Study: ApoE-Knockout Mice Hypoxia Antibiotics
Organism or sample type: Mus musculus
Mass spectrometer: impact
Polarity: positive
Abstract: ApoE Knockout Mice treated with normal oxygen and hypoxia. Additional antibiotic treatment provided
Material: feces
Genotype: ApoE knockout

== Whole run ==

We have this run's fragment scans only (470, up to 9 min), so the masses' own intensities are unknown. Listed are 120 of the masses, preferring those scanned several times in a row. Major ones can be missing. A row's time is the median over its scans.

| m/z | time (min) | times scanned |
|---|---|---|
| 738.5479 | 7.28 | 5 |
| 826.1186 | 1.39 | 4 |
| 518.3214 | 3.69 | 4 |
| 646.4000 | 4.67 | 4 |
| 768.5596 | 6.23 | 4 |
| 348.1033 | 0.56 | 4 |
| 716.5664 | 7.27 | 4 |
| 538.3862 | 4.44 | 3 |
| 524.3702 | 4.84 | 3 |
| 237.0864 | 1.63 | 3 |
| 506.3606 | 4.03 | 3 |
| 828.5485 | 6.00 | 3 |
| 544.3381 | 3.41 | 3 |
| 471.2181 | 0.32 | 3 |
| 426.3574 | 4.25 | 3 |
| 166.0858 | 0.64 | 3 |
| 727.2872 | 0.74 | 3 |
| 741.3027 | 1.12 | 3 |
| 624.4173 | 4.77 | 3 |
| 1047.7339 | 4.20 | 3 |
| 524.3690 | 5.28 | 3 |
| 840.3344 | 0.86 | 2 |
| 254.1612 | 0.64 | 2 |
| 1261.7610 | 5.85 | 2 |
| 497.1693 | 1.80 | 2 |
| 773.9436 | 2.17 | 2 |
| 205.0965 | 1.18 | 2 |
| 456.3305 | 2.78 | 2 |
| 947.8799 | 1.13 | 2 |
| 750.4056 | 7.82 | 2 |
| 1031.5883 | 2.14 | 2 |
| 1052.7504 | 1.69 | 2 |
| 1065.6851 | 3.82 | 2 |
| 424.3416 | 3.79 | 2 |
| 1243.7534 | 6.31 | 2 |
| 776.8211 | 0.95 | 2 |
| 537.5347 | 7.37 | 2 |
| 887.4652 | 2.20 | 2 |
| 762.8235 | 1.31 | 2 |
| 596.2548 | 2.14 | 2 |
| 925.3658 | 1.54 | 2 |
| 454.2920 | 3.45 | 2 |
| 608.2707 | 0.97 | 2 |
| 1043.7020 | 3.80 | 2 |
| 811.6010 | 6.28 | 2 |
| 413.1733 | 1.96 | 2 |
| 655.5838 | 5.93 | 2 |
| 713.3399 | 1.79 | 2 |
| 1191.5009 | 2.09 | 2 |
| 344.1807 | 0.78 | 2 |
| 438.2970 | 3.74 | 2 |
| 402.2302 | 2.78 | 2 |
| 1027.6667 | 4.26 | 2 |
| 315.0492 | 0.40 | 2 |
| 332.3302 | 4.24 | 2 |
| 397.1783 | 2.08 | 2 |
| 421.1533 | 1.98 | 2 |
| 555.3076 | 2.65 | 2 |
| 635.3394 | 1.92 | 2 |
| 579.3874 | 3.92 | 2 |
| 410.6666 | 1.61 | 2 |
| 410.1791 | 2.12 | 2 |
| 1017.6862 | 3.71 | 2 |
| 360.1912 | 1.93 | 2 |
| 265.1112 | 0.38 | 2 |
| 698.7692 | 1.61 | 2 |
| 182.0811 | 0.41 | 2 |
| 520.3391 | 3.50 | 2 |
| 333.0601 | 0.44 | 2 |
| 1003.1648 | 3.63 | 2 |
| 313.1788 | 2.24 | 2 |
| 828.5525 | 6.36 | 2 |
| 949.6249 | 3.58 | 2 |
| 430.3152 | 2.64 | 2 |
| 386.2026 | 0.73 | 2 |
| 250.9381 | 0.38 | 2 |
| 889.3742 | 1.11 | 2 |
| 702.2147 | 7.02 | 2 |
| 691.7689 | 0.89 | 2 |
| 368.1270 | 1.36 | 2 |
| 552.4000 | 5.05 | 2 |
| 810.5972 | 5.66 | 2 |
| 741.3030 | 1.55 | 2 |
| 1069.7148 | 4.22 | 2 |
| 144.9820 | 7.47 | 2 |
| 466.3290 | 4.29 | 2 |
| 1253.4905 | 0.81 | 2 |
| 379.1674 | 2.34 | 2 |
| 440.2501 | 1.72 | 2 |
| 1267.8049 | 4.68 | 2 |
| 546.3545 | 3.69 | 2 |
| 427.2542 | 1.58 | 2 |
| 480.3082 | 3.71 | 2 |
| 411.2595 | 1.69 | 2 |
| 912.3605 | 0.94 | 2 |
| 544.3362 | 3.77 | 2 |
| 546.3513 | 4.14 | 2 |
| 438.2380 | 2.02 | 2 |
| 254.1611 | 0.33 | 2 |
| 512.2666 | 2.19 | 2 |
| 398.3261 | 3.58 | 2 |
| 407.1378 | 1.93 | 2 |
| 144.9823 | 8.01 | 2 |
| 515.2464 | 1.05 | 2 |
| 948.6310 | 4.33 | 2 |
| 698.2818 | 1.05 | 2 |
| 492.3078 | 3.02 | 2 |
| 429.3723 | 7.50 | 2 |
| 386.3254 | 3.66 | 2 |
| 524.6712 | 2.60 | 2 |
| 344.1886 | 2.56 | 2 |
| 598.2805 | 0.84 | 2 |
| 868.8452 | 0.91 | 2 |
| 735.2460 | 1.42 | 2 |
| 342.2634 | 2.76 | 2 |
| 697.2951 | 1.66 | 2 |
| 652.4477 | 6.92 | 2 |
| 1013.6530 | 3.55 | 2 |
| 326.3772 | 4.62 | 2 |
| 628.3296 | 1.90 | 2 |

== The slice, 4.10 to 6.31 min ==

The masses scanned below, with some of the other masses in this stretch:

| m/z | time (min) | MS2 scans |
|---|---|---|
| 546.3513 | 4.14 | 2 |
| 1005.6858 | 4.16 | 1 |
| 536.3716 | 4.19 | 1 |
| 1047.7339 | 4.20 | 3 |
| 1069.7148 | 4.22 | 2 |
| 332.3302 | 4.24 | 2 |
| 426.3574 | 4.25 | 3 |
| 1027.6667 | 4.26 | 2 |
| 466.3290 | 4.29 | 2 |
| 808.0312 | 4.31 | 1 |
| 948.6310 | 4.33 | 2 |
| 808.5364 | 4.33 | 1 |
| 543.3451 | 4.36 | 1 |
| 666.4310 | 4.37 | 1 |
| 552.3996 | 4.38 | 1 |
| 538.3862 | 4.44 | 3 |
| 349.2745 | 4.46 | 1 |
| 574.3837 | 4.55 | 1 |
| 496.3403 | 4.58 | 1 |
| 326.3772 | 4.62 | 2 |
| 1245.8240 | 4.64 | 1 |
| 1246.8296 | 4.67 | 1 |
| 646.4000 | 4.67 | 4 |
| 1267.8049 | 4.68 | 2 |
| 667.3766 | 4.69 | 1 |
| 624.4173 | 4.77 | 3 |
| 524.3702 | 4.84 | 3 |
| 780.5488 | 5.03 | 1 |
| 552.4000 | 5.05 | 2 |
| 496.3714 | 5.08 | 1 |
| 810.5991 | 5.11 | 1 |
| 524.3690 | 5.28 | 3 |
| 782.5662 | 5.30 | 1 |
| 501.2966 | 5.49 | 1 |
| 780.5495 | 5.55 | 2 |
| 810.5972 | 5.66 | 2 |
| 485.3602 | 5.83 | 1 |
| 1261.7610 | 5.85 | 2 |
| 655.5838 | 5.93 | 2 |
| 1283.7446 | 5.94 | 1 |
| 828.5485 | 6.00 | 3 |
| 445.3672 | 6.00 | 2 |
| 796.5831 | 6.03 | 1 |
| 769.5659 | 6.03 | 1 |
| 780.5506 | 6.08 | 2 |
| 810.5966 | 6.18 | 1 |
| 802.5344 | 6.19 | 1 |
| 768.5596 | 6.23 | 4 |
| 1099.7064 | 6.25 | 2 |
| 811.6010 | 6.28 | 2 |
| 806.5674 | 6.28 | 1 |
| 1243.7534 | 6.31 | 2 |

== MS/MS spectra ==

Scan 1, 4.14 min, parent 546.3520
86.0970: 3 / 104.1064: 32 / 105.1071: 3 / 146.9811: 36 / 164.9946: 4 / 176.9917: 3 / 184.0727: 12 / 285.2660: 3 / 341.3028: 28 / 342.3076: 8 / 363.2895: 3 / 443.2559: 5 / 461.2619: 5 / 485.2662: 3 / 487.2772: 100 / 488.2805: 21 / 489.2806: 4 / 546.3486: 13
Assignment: C26H54NO7P, [M+Na]+: LPC 18:0 or an isomer (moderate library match).
Fragment ions:
  104.1064 C5H14NO+
  146.9811 C2H5NaO4P+
  176.9917 C3H7NaO5P+
  341.3028 C21H41O3+
  487.2772 C23H45NaO7P+ (C3H9N lost)
  546.3486 C26H54NNaO7P+ (precursor)

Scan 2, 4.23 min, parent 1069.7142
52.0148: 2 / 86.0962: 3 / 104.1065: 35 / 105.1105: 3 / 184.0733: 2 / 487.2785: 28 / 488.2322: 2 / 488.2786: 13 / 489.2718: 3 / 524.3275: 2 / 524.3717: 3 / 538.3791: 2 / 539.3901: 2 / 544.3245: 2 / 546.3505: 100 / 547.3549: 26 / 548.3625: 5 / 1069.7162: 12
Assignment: Comes out with scan 1, and the two masses fit one molecule, C26H54NO7P, as [M+Na]+ there and [2M+Na]+ here. The ion is then C52H108N2NaO14P2+.

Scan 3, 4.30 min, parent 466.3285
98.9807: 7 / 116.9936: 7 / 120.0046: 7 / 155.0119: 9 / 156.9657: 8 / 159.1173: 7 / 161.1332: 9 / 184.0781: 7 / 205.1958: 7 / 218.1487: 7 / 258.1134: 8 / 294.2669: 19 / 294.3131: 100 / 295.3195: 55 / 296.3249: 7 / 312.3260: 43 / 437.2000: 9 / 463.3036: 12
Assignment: Probably LPE O-18:1, C23H48NO6P, as [M+H]+. A better scan would help confirm this. (p = 0.71).
Fragment ions:
  294.3131 C20H40N+
  312.3260 C20H42NO+

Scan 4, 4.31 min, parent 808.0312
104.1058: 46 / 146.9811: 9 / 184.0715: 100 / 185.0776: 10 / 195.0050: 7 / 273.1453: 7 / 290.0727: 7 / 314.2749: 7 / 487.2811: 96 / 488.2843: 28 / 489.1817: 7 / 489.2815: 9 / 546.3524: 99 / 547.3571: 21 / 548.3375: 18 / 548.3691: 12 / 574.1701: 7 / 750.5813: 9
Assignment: Fragments with one fitting formula: 104.1058 C5H14NO+. Possible markers: 104.1058 (choline).

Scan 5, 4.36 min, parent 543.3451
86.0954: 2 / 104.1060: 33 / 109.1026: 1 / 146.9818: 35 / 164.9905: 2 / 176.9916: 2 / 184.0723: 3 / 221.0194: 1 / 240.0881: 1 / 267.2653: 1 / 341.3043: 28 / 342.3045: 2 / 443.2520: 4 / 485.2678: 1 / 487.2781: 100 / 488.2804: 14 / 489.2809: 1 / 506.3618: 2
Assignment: Best ion formula, uncertain: C27H53NaO7P+. This ion alone may not settle the call. (p = 0.58).
Fragment ions:
  146.9818 C2H5NaO4P+
  341.3043 C21H41O3+
  443.2520 C21H41NaO6P+
  487.2781 C23H45NaO7P+ (C4H8 lost)

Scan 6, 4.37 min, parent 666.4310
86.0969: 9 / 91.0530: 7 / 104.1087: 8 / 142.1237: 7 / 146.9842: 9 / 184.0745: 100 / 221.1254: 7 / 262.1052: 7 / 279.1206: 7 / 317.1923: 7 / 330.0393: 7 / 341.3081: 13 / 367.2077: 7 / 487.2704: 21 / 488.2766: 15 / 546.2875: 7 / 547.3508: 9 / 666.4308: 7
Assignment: Fragments with one fitting formula: 91.0530 C7H7+, 86.0969 C5H12N+.

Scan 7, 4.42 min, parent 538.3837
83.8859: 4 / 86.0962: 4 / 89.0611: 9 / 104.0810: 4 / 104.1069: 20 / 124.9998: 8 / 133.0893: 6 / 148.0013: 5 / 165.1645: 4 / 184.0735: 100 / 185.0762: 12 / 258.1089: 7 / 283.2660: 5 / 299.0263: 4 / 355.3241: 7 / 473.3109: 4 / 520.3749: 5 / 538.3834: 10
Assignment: A weak lead: LPC 19:0, C27H56NO7P, [M+H]+. (p = 0.59).
Fragment ions:
  86.0962 C5H12N+
  104.1069 C5H14NO+
  124.9998 C2H6O4P+
  184.0735 C5H15NO4P+
  258.1089 C8H21NO6P+
  520.3749 C27H55NO6P+ (H2O lost)
  538.3834 C27H57NO7P+ (precursor)

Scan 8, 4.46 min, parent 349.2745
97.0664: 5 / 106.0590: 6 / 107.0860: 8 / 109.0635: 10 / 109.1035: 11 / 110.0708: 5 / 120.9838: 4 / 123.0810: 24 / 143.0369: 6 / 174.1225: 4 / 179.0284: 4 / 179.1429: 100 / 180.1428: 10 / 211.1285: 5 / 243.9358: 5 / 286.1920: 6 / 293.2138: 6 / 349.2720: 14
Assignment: Ion formula C22H37O3+; adduct and structure open. A better scan would help confirm this. (p = 0.97).
Fragment ions:
  109.0635 C7H9O+
  179.1429 C12H19O+
  349.2720 C22H37O3+ (precursor)
Candidates for C22H36O3 [M+H]+, with the chance of each:
  18% CCCC=Cc1oc(CCCCCCCCCCC(=O)O)c(C)c1C
  15% 12,15-Epoxy-13,14-dimethyleicosa-10,12,14-trienoic acid, CCCCCc1oc(C=CCCCCCCCCC(=O)O)c(C)c1C
  67% something else

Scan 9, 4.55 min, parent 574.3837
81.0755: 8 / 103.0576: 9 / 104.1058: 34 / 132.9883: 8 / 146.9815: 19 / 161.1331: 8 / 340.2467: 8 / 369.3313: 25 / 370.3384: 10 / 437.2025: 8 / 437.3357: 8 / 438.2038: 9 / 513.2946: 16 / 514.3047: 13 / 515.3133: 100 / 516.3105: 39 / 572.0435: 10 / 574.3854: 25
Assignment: Ion formula C28H58NNaO7P+; adduct and structure open. A better scan would help confirm this.

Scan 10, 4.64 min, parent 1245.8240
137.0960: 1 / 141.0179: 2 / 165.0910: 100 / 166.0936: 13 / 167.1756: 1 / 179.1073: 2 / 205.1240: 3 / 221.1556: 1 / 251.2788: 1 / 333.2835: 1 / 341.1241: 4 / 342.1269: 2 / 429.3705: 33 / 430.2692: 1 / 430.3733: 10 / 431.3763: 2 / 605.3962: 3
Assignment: Best ion formula, uncertain: C70H117O18+. (p = 0.77). Likely class: Prenol lipids.
Fragment ions:
  165.0910 C10H13O2+
  429.3705 C29H49O2+

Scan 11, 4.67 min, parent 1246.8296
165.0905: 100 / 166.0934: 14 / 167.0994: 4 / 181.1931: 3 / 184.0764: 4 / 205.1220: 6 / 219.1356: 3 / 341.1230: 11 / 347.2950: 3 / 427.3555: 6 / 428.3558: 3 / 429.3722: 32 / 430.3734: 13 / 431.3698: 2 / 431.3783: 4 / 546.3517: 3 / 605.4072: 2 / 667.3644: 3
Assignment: Best ion formula, uncertain: C70H117O18+. The selected precursor is its M+1 isotope peak. (p = 0.73)

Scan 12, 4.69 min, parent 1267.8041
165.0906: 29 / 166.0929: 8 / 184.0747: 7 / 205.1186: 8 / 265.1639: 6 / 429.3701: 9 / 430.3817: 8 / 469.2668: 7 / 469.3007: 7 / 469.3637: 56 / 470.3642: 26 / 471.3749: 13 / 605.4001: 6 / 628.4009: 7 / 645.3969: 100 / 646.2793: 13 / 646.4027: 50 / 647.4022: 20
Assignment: Ion formula C70H116NaO18+; adduct and structure open. Much of the strong signal is not assigned to this ion.

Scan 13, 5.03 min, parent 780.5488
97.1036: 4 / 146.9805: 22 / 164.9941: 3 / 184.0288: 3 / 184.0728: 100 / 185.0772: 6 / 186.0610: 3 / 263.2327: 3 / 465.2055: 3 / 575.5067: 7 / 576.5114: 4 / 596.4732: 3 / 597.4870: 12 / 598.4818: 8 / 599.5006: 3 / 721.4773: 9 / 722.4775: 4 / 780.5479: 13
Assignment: Best ion formula, uncertain: C42H80NNaO8P+. (p = 0.62).
Fragment ions:
  146.9805 C2H5NaO4P+
  597.4870 C39H65O4+
  721.4773 C39H71NaO8P+ (C3H9N lost)
  780.5479 C42H80NNaO8P+ (precursor)

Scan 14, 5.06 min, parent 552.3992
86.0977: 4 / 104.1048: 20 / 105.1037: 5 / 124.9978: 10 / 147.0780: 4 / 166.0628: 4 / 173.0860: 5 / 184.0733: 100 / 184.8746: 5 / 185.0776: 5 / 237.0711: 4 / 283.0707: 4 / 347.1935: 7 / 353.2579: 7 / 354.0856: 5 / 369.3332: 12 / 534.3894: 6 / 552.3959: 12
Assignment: A weak lead: LPC 20:0, C28H58NO7P, [M+H]+. (p = 0.58).
Fragment ions:
  166.0628 C5H13NO3P+
  184.0733 C5H15NO4P+
  369.3332 C23H45O3+
  534.3894 C28H57NO6P+ (H2O lost)
  552.3959 C28H59NO7P+ (precursor)

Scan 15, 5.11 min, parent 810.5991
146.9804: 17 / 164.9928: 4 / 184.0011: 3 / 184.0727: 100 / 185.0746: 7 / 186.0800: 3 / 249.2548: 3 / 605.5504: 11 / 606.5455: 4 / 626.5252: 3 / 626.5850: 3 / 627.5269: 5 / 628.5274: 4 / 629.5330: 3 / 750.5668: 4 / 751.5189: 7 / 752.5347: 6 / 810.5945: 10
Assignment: Likely formula C46H84NO8P ([M+H]+, ion C46H85NO8P+). (p = 0.98). Likely class: Glycerophospholipids.
Fragment ions:
  184.0727 C5H15NO4P+
  751.5189 C43H76O8P+ (C3H9N lost)
  810.5945 C46H85NO8P+ (precursor)

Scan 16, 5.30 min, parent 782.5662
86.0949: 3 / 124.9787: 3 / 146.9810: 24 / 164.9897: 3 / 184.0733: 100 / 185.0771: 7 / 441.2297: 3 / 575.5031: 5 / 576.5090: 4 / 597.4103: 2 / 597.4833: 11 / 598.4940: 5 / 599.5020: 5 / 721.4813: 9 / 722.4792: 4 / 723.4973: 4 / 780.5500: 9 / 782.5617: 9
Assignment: Best ion formula, uncertain: C44H81NO8P+. (p = 0.70).
Fragment ions:
  184.0733 C5H15NO4P+
  575.5031 C37H67O4+
  576.5090 C33H71NO4P+
  599.5020 C39H67O4+
  782.5617 C44H81NO8P+ (precursor)

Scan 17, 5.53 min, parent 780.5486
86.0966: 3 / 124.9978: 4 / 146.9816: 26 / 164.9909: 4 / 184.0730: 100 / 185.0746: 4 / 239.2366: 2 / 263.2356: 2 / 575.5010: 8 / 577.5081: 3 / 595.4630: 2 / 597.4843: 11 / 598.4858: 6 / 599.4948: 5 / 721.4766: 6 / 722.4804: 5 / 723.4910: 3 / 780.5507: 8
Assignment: Best ion formula, uncertain: C42H80NNaO8P+. (p = 0.62).
Fragment ions:
  146.9816 C2H5NaO4P+
  721.4766 C39H71NaO8P+ (C3H9N lost)

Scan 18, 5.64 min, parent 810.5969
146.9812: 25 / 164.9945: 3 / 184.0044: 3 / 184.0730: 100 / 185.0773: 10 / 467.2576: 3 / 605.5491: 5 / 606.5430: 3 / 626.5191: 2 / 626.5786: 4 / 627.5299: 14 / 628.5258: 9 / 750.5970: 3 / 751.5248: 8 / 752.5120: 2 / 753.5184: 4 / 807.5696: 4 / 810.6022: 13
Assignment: Likely formula C46H84NO8P ([M+H]+, ion C46H85NO8P+). (p = 0.98).
Fragment ions:
  184.0730 C5H15NO4P+
  605.5491 C39H73O4+
  627.5299 C41H71O4+
  628.5258 C40H70NO4+
  751.5248 C43H76O8P+ (C3H9N lost)
  810.6022 C46H85NO8P+ (precursor)

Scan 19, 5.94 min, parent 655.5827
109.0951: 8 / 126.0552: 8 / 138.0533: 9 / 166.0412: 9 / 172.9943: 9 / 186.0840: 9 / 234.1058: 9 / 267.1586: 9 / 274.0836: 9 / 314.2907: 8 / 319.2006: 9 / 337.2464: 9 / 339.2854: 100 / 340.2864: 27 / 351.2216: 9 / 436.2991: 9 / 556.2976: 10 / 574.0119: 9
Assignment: Best ion formula, uncertain: C38H80NaO6+. A better scan would help confirm this. (p = 0.74)

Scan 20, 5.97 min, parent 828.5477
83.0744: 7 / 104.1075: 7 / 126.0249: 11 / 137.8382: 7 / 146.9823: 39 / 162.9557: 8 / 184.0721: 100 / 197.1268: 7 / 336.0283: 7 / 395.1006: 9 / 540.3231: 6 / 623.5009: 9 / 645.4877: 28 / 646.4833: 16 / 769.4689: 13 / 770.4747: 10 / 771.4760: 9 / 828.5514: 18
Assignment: Ion formula C46H80NNaO8P+; adduct and structure open. (p = 0.96). Likely class: Glycerophospholipids. A better scan would help confirm this.
Fragment ions:
  645.4877 C43H65O4+
  769.4689 C43H71NaO8P+ (C3H9N lost)
  828.5514 C46H80NNaO8P+ (precursor)

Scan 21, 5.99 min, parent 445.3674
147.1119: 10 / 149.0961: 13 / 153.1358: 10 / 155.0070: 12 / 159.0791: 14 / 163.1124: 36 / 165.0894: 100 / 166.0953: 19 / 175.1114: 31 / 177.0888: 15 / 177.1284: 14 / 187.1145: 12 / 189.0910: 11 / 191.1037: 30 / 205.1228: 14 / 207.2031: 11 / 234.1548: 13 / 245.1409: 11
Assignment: Ion formula C29H49O3+; adduct and structure open.

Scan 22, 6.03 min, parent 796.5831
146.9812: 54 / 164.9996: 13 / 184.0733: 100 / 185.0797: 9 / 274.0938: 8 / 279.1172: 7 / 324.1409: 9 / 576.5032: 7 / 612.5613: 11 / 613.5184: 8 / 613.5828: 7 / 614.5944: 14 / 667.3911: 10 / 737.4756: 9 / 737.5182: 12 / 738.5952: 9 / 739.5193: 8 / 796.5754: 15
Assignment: Best ion formula, uncertain: C45H83NO8P+.
Fragment ions:
  184.0733 C5H15NO4P+
  739.5193 C42H76O8P+ (C3H7N lost)
  796.5754 C45H83NO8P+ (precursor)

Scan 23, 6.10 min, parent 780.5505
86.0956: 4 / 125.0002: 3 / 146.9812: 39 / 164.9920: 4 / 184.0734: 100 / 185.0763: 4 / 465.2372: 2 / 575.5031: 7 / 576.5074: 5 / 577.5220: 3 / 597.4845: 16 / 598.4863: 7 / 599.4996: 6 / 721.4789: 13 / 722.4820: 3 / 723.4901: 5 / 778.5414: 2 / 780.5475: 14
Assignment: Best ion formula, uncertain: C42H80NNaO8P+. (p = 0.62).
Fragment ions:
  86.0956 C5H12N+
  146.9812 C2H5NaO4P+
  164.9920 C2H7NaO5P+
  723.4901 C39H73NaO8P+ (C3H7N lost)

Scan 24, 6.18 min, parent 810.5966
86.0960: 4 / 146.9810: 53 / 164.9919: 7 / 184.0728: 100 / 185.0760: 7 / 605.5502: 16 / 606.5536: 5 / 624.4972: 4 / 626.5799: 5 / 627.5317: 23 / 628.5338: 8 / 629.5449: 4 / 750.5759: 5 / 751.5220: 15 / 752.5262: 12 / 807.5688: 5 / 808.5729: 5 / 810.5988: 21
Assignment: Probably PC 38:4, C46H84NO8P, as [M+H]+. A better scan would help confirm this. (p = 0.89).
Fragment ions:
  86.0960 C5H12N+
  184.0728 C5H15NO4P+
  627.5317 C41H71O4+
  629.5449 C41H73O4+
  750.5759 C44H81NO6P+ (C2H4O2 lost)
  751.5220 C43H76O8P+ (C3H9N lost)
  752.5262 C43H77O8P+•
  810.5988 C46H85NO8P+ (precursor)

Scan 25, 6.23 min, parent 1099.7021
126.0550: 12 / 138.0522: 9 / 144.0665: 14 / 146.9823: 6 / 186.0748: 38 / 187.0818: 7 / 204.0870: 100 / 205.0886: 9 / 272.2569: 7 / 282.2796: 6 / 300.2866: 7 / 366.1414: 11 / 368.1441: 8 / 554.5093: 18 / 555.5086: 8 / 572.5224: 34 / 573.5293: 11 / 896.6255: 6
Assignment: Best ion formula, uncertain: C54H103N2O20+. (p = 0.75).
Fragment ions:
  126.0550 C6H8NO2+
  144.0665 C9H8N2+•
  186.0748 C8H12NO4+
  204.0870 C11H12N2O2+•
  272.2569 C16H34NO2+
  300.2866 C18H38NO2+
  366.1414 C17H22N2O7+•
  896.6255 C46H90NO15+

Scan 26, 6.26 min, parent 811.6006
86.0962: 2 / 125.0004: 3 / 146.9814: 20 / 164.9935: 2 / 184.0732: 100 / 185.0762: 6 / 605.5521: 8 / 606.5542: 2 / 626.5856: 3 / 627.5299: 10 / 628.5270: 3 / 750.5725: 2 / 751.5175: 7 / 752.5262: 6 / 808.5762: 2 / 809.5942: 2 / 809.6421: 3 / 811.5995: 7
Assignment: Probably PC 38:4, C46H84NO8P, as [M+H]+. The selected precursor is its M+1 isotope peak. (p = 0.86)

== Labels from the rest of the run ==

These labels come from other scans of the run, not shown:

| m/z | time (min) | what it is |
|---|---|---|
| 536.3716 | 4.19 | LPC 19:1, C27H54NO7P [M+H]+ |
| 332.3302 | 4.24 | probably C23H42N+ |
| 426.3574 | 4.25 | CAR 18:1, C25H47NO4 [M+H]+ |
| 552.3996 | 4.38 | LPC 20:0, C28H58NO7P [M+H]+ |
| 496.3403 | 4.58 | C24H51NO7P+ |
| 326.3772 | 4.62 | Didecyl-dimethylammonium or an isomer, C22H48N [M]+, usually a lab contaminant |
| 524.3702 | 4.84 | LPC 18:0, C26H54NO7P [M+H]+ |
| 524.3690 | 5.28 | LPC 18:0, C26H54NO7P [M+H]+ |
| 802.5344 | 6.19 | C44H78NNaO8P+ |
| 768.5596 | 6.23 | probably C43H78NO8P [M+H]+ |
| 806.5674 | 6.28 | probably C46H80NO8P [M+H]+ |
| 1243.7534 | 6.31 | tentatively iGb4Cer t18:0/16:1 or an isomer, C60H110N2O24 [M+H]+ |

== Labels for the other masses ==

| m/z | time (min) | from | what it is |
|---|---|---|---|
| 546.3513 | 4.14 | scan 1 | tentatively LPC 18:0 or an isomer, C26H54NO7P [M+Na]+ |
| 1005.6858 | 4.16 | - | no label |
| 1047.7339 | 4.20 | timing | probably [2M+H]+ of the molecule that gives 546.3513 (tentatively LPC 18:0 or an isomer) |
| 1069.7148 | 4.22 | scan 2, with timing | probably [2M+Na]+ of the molecule that gives 546.3513 (tentatively LPC 18:0 or an isomer) |
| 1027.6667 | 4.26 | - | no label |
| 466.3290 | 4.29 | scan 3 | likely LPE O-18:1, C23H48NO6P [M+H]+ |
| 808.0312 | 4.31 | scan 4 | no label |
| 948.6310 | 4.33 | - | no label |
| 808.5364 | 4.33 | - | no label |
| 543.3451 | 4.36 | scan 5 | tentatively C27H53NaO7P+ |
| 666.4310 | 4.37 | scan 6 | no label |
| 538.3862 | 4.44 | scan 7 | tentatively LPC 19:0, C27H56NO7P [M+H]+, often an added standard |
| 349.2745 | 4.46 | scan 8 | probably C22H37O3+ |
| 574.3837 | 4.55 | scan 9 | probably C28H58NNaO7P+ |
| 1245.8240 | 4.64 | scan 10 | tentatively C70H117O18+ |
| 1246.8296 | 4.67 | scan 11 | perhaps an isotope peak of C70H117O18+ |
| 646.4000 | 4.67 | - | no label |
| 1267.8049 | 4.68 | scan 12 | probably C70H116NaO18+ (the spectrum may be mixed) |
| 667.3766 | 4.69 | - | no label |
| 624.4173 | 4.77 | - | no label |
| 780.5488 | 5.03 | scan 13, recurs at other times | tentatively C42H80NNaO8P+ (perhaps background, or a peak's tail) |
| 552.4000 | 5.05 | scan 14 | tentatively LPC 20:0, C28H58NO7P [M+H]+ |
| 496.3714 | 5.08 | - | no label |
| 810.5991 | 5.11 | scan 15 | probably C46H84NO8P [M+H]+ |
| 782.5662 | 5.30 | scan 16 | tentatively C44H81NO8P+ |
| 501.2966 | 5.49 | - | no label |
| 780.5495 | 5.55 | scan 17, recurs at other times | tentatively C42H80NNaO8P+ (perhaps background, or a peak's tail) |
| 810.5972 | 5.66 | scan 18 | probably C46H84NO8P [M+H]+ |
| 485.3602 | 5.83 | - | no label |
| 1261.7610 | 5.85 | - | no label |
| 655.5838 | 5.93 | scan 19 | tentatively C38H80NaO6+ |
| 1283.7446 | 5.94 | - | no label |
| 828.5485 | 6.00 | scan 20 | probably C46H80NNaO8P+ |
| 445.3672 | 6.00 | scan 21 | probably C29H49O3+ |
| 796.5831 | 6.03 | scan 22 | tentatively C45H83NO8P+ |
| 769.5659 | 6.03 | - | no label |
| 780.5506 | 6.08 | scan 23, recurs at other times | tentatively C42H80NNaO8P+ (perhaps background, or a peak's tail) |
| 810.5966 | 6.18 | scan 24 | likely PC 38:4, C46H84NO8P [M+H]+ |
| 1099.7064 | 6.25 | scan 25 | tentatively C54H103N2O20+ |
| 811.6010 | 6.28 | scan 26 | perhaps an isotope peak of C46H85NO8P+ |

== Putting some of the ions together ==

- At 4.14 min, 3 masses probably come from one molecule, tentatively LPC 18:0 or an isomer (C26H54NO7P): 546.3513 [M+Na]+, 1047.7339 [2M+H]+ and 1069.7148 [2M+Na]+.